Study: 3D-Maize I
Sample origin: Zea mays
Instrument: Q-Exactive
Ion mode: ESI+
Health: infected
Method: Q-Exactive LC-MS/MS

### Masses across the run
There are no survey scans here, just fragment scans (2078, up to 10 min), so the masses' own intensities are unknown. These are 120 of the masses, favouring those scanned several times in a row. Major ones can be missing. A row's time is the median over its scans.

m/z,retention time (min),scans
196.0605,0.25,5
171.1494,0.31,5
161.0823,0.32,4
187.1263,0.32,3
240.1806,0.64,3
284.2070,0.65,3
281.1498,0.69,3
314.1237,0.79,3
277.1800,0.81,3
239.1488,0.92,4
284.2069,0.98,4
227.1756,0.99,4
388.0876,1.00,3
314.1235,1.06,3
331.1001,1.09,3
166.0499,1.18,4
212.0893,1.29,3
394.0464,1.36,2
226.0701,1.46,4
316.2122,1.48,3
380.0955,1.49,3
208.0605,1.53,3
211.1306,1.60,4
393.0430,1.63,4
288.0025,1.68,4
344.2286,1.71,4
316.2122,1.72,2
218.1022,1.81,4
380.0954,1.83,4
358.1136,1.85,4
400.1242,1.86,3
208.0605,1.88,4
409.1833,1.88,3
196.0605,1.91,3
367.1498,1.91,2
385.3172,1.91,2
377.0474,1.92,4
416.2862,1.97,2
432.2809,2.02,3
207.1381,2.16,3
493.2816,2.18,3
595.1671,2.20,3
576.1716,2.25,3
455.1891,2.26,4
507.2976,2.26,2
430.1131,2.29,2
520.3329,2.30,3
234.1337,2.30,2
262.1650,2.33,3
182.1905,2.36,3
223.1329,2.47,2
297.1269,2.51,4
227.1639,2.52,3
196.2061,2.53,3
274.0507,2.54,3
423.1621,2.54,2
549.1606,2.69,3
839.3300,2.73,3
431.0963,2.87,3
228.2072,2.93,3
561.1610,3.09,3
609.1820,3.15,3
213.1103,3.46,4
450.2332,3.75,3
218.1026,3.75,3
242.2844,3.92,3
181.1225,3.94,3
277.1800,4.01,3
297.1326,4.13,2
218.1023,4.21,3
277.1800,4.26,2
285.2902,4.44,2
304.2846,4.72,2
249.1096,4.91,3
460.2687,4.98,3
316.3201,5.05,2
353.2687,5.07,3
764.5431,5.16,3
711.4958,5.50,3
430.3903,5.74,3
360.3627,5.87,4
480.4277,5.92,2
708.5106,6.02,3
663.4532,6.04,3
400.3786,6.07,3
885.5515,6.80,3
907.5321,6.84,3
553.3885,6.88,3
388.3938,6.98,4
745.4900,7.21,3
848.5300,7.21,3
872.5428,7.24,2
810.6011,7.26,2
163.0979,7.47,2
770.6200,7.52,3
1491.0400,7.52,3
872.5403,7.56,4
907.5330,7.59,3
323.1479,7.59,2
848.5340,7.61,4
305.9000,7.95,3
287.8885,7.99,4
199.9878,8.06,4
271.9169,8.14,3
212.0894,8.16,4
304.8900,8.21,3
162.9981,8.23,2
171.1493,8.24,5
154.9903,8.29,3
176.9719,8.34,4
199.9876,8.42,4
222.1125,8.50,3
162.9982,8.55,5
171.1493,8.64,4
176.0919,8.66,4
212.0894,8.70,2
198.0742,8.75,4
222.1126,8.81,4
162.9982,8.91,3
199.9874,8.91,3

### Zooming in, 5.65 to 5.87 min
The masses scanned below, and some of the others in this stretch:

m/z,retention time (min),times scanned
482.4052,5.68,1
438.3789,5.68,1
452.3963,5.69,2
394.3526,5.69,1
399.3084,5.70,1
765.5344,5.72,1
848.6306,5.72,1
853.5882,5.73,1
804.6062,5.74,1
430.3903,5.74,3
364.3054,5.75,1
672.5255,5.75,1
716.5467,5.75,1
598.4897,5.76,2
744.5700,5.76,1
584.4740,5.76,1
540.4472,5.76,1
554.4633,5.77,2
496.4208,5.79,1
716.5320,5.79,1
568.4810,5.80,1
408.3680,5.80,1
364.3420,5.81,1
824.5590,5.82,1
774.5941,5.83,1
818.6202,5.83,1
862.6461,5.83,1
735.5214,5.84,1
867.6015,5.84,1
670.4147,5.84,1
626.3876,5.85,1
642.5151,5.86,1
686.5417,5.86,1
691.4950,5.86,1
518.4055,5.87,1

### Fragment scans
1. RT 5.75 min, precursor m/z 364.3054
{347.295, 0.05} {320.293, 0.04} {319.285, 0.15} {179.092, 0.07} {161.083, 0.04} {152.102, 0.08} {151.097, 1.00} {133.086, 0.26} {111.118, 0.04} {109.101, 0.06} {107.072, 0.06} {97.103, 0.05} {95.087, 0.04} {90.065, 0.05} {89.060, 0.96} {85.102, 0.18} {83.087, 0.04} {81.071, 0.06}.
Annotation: Tentatively 2-[2-(2-dodecoxyethoxy)ethoxy]ethyl formate, CCCCCCCCCCCCOCCOCCOCCOC=O or a related isomer (C19H38O5, [M+NH4]+).
Assigned peaks: m/z 85.102 C6H13+; m/z 109.101 C8H13+; m/z 151.097 C6H15O4+; m/z 179.092 C7H15O5+; m/z 319.285 C18H39O4+

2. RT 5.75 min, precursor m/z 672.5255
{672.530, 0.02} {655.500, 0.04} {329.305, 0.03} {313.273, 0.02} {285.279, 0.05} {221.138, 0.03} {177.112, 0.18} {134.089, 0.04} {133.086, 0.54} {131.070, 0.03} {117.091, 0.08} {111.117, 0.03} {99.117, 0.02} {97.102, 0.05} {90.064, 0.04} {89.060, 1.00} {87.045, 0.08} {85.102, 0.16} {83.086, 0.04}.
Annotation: C34H74NO11+; most likely C34H70O11 as [M+NH4]+. No structure assigned. Class: Organooxygen compounds.
Ranked candidates for C34H70O11 [M+NH4]+: CCCCCCCCCCCCCCOCCOCCOCCOCCOCCOCCOCCOCCOCCOCCO, p=28%; CCCCCCCCCCCCC(C)OCCOCCOCCOCCOCCOCCOCCOCCOCCOCCO (in silico), p=5%; something else, p=67%
Assigned peaks: m/z 83.086 C6H11+; m/z 85.102 C6H13+; m/z 87.045 C4H7O2+; m/z 89.060 C4H9O2+; m/z 97.102 C7H13+; m/z 117.091 C6H13O2+; m/z 133.086 C6H13O3+; m/z 177.112 C8H17O4+; m/z 285.279 C18H37O2+; m/z 655.500 C34H71O11+; m/z 672.530 precursor

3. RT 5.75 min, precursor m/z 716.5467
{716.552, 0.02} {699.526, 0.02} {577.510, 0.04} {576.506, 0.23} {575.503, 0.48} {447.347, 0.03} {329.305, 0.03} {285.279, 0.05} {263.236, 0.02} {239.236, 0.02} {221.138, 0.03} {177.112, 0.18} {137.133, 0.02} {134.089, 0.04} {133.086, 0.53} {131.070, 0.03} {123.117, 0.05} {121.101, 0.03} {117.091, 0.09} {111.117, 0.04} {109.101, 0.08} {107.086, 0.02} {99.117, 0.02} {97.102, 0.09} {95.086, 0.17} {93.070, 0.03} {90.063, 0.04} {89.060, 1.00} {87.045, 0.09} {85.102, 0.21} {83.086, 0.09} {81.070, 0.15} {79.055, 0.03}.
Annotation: Fragments with one fitting formula: 117.091 C6H13O2+, 109.101 C8H13+, 97.102 C7H13+, 95.086 C7H11+, 89.060 C4H9O2+, 87.045 C4H7O2+, 85.102 C6H13+, 83.086 C6H11+, 81.070 C6H9+. No formula scored well. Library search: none.

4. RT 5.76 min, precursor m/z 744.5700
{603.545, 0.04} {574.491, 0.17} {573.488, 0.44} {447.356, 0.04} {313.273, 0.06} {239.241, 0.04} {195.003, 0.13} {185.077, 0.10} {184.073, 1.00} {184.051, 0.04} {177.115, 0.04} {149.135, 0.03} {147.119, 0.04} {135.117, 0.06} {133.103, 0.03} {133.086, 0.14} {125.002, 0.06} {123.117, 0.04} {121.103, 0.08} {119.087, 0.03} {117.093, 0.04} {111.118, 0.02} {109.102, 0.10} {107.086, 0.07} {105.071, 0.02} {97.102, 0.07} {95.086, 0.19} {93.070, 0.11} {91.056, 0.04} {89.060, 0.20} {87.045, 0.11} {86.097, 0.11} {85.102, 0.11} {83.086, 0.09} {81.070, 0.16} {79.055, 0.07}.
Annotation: Fragments with one fitting formula: 135.117 C10H15+, 109.102 C8H13+, 107.086 C8H11+, 97.102 C7H13+, 95.086 C7H11+, 93.070 C7H9+, 89.060 C4H9O2+, 87.045 C4H7O2+, 86.097 C5H12N+, 85.102 C6H13+, 83.086 C6H11+, 81.070 C6H9+, 79.055 C6H7+. No formula scored well. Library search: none.

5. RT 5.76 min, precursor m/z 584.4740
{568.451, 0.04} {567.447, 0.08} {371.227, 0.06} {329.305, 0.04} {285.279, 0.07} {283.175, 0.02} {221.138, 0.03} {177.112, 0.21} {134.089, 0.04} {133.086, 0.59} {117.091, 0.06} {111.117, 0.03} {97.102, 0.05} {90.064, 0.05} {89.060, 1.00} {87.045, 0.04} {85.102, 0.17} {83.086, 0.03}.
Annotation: Tentatively CCCCCCCCCCCCCCOCCOCCOCCOCCOCCOCCOCCOCCO or a related isomer (C30H62O9, [M+NH4]+).
Assigned peaks: m/z 85.102 C6H13+; m/z 87.045 C4H7O2+; m/z 89.060 C4H9O2+; m/z 97.102 C7H13+; m/z 117.091 C6H13O2+; m/z 133.086 C6H13O3+; m/z 177.112 C8H17O4+; m/z 285.279 C18H37O2+; m/z 371.227 C16H35O9+; m/z 567.447 C30H63O9+

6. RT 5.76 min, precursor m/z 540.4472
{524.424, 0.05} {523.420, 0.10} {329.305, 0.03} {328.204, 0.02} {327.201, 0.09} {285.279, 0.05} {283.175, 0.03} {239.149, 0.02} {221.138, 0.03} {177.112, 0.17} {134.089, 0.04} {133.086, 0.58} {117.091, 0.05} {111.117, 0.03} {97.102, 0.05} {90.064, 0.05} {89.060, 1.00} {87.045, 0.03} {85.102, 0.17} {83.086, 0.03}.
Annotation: Tentatively CCCCCCCCCCCCCCOCCOCCOCCOCCOCCOCCOCCO or a related isomer (C28H58O8, [M+NH4]+).
Assigned peaks: m/z 85.102 C6H13+; m/z 97.102 C7H13+; m/z 117.091 C6H13O2+; m/z 285.279 C18H37O2+; m/z 327.201 C14H31O8+; m/z 523.420 C28H59O8+

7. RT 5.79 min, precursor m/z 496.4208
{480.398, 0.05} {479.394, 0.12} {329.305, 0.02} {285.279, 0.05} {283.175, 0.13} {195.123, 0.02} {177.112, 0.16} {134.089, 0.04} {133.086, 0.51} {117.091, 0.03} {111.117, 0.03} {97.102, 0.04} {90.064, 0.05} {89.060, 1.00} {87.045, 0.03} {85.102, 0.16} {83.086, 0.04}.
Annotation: Tentatively 3,6,9,12,15,18-Hexaoxadotriacontan-1-ol, CCCCCCCCCCCCCCOCCOCCOCCOCCOCCOCCO or a related isomer (C26H54O7, [M+NH4]+).
Assigned peaks: m/z 85.102 C6H13+; m/z 97.102 C7H13+; m/z 283.175 C12H27O7+; m/z 479.394 C26H55O7+

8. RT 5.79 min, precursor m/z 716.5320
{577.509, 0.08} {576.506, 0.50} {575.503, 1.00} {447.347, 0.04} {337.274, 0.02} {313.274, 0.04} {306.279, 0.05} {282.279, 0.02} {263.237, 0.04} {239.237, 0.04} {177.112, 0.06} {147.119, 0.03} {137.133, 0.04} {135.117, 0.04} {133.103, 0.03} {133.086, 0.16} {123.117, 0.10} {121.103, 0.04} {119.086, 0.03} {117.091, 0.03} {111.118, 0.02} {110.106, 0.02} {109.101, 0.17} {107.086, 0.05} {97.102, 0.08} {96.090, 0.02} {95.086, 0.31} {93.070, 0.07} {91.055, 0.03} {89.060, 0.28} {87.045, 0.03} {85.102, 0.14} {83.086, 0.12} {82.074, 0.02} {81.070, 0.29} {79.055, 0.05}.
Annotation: Fragments with one fitting formula: 123.117 C9H15+, 109.101 C8H13+, 97.102 C7H13+, 95.086 C7H11+, 93.070 C7H9+, 89.060 C4H9O2+, 85.102 C6H13+, 83.086 C6H11+, 81.070 C6H9+, 79.055 C6H7+. No formula scored well. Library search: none.

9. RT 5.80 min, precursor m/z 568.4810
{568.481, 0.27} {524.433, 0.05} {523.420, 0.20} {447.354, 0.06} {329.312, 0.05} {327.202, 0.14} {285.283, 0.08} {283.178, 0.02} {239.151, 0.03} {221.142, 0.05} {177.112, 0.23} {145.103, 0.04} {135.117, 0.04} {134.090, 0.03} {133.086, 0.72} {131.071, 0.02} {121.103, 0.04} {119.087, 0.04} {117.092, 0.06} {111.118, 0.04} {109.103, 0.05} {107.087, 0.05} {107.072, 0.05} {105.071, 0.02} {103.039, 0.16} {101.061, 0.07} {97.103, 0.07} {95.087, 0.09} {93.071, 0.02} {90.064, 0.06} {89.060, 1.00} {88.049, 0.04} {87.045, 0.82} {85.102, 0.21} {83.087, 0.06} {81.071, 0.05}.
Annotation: Tentatively CCCCCCCCCCCCCCCCOCCOCCOCCOCCOCCOCCOCCO or a related isomer (C30H62O8, [M+NH4]+). This scan alone may not settle the call.
Assigned peaks: m/z 85.102 C6H13+; m/z 87.045 C4H7O2+; m/z 103.039 C4H7O3+; m/z 327.202 C14H31O8+; m/z 523.420 C28H59O8+; m/z 568.481 precursor

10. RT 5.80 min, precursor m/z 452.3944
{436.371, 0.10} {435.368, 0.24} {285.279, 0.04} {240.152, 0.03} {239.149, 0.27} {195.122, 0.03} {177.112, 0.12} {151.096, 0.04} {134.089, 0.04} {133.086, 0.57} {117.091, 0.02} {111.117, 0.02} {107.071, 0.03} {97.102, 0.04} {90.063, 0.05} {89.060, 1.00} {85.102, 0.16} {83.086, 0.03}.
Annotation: Tentatively CCCCCCCCCCCCCCOCCOCCOCCOCCOCCO or a related isomer (C24H50O6, [M+NH4]+).
Assigned peaks: m/z 85.102 C6H13+; m/z 97.102 C7H13+; m/z 151.096 C6H15O4+; m/z 239.149 C10H23O6+; m/z 435.368 C24H51O6+

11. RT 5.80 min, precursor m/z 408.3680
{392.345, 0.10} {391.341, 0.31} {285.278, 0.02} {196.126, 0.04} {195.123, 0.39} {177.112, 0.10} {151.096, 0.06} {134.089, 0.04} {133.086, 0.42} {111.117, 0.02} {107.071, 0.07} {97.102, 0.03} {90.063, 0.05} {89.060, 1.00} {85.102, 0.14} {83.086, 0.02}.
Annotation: Tentatively 2-[2-[2-(2-tetradecoxyethoxy)ethoxy]ethoxy]ethanol, CCCCCCCCCCCCCCOCCOCCOCCOCCO or a related isomer (C22H46O5, [M+NH4]+). Class: Organooxygen compounds.
Assigned peaks: m/z 85.102 C6H13+; m/z 107.071 C4H11O3+; m/z 151.096 C6H15O4+; m/z 195.123 C8H19O5+; m/z 391.341 C22H47O5+

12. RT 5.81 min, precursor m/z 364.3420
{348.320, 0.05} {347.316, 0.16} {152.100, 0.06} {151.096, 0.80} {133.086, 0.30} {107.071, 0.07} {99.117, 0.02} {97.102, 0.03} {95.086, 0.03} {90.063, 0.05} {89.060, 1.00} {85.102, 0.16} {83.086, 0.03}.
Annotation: Tentatively 2-[2-(2-tetradecoxyethoxy)ethoxy]ethanol, CCCCCCCCCCCCCCOCCOCCOCCO or a related isomer (C20H42O4, [M+NH4]+).
Assigned peaks: m/z 85.102 C6H13+; m/z 107.071 C4H11O3+; m/z 151.096 C6H15O4+; m/z 347.316 C20H43O4+

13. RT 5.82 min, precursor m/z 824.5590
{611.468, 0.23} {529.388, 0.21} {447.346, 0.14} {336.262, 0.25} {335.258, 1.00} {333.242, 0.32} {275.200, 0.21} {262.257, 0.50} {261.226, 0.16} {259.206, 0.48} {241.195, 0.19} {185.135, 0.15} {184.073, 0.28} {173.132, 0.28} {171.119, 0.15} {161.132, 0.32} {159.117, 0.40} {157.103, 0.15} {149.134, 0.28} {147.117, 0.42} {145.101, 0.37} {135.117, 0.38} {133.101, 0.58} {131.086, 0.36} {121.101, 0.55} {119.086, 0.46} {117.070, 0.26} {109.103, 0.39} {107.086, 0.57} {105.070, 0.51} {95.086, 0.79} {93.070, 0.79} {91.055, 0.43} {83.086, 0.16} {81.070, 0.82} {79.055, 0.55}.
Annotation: Fragments with one fitting formula: 173.132 C13H17+, 161.132 C12H17+, 159.117 C12H15+, 147.117 C11H15+, 145.101 C11H13+, 135.117 C10H15+, 133.101 C10H13+, 131.086 C10H11+, 121.101 C9H13+, 119.086 C9H11+, 117.070 C9H9+, 107.086 C8H11+, 105.070 C8H9+, 95.086 C7H11+, 93.070 C7H9+, 91.055 C7H7+, 83.086 C6H11+, 81.070 C6H9+, 79.055 C6H7+. No formula scored well. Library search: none.

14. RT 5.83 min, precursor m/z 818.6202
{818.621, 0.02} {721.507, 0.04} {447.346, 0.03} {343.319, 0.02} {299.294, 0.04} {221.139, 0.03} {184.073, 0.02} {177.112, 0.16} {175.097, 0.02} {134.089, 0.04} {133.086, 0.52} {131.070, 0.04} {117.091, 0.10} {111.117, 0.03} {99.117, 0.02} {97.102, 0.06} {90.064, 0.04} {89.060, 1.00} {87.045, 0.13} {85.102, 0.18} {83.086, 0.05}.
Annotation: Tentatively CCCCCCCCCCCCCCCOCCOCCOCCOCCOCCOCCOCCOCCOCCOCCOCCOCCOCCO or a related isomer (C41H84O14, [M+NH4]+).
Assigned peaks: m/z 83.086 C6H11+; m/z 85.102 C6H13+; m/z 87.045 C4H7O2+; m/z 89.060 C4H9O2+; m/z 97.102 C7H13+; m/z 117.091 C6H13O2+; m/z 131.070 C6H11O3+; m/z 133.086 C6H13O3+; m/z 177.112 C8H17O4+; m/z 818.621 precursor

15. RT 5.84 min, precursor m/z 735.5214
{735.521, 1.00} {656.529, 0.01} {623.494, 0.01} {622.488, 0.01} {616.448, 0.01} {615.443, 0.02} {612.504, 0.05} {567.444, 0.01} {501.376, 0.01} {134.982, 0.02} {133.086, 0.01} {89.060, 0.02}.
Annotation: Ion formula probably C37H76NaO12+. This ion alone may not settle the call.

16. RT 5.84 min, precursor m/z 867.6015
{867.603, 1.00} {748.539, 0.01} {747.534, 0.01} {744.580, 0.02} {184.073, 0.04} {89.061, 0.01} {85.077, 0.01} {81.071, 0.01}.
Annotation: Fragments with one fitting formula: 89.061 C4H9O2+, 85.077 C4H9N2+. No formula scored well. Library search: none.

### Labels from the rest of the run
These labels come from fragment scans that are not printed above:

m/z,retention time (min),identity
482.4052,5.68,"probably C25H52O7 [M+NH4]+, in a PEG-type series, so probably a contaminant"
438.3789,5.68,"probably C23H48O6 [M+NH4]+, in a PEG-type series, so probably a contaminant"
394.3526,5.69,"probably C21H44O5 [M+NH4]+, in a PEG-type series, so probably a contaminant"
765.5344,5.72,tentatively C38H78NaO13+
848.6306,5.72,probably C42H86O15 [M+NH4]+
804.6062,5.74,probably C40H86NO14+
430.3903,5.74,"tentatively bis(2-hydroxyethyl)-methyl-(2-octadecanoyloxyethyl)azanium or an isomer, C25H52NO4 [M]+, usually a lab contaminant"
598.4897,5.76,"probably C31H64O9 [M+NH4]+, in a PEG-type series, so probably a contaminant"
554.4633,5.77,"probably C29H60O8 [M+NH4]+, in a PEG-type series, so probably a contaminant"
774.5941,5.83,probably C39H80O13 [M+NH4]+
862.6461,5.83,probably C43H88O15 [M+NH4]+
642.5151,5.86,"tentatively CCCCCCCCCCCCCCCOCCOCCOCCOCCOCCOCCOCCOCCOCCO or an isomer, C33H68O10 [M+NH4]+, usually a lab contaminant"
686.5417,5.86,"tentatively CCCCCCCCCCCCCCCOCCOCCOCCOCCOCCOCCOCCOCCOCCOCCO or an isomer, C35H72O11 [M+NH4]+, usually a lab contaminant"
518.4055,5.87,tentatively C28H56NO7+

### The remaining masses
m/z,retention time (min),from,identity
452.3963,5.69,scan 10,"tentatively CCCCCCCCCCCCCCOCCOCCOCCOCCOCCO or an isomer, C24H50O6 [M+NH4]+, usually a lab contaminant"
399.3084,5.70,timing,"probably [M+Na]+ of the molecule that gives 394.3526 (C21H44O5), in a PEG-type series, so probably a contaminant"
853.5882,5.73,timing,probably [M+Na]+ of the molecule that gives 848.6306 (C42H86O15)
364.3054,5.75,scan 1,"tentatively 2-[2-(2-dodecoxyethoxy)ethoxy]ethyl formate or an isomer, C19H38O5 [M+NH4]+, usually a lab contaminant"
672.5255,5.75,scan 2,"probably C34H70O11 [M+NH4]+, in a PEG-type series, so probably a contaminant"
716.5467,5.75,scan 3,unlabelled
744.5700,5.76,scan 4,unlabelled
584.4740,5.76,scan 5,"tentatively CCCCCCCCCCCCCCOCCOCCOCCOCCOCCOCCOCCOCCO or an isomer, C30H62O9 [M+NH4]+, usually a lab contaminant"
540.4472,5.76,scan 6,"tentatively CCCCCCCCCCCCCCOCCOCCOCCOCCOCCOCCOCCO or an isomer, C28H58O8 [M+NH4]+, usually a lab contaminant"
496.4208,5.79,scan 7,"tentatively 3,6,9,12,15,18-Hexaoxadotriacontan-1-ol or an isomer, C26H54O7 [M+NH4]+, usually a lab contaminant"
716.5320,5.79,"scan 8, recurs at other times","unlabelled (perhaps background, or a peak's tail)"
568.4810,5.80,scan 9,"tentatively CCCCCCCCCCCCCCCCOCCOCCOCCOCCOCCOCCOCCO or an isomer, C30H62O8 [M+NH4]+, usually a lab contaminant"
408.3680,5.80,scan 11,"tentatively 2-[2-[2-(2-tetradecoxyethoxy)ethoxy]ethoxy]ethanol or an isomer, C22H46O5 [M+NH4]+, usually a lab contaminant"
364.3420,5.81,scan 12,"tentatively 2-[2-(2-tetradecoxyethoxy)ethoxy]ethanol or an isomer, C20H42O4 [M+NH4]+, usually a lab contaminant"
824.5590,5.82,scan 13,unlabelled
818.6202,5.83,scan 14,"tentatively CCCCCCCCCCCCCCCOCCOCCOCCOCCOCCOCCOCCOCCOCCOCCOCCOCCOCCO or an isomer, C41H84O14 [M+NH4]+, usually a lab contaminant"
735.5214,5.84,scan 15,tentatively C37H76NaO12+
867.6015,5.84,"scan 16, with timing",probably [M+Na]+ of the molecule that gives 862.6461 (C43H88O15)
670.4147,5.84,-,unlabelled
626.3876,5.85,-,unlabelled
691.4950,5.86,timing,"probably [M+Na]+ of the molecule that gives 686.5417 (C35H72O11), usually a lab contaminant"

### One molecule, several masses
- At 5.69 min, 2 masses probably come from one molecule, C21H44O5, in a PEG-type series, so probably a contaminant: 394.3526 [M+NH4]+ and 399.3084 [M+Na]+.
- At 5.72 min, 2 masses probably come from one molecule, C42H86O15: 848.6306 [M+NH4]+ and 853.5882 [M+Na]+.
- At 5.83 min, 2 masses probably come from one molecule, C43H88O15: 862.6461 [M+NH4]+ and 867.6015 [M+Na]+.
- At 5.86 min, 2 masses probably come from one molecule, tentatively CCCCCCCCCCCCCCCOCCOCCOCCOCCOCCOCCOCCOCCOCCOCCO or an isomer (C35H72O11), usually a lab contaminant: 686.5417 [M+NH4]+ and 691.4950 [M+Na]+.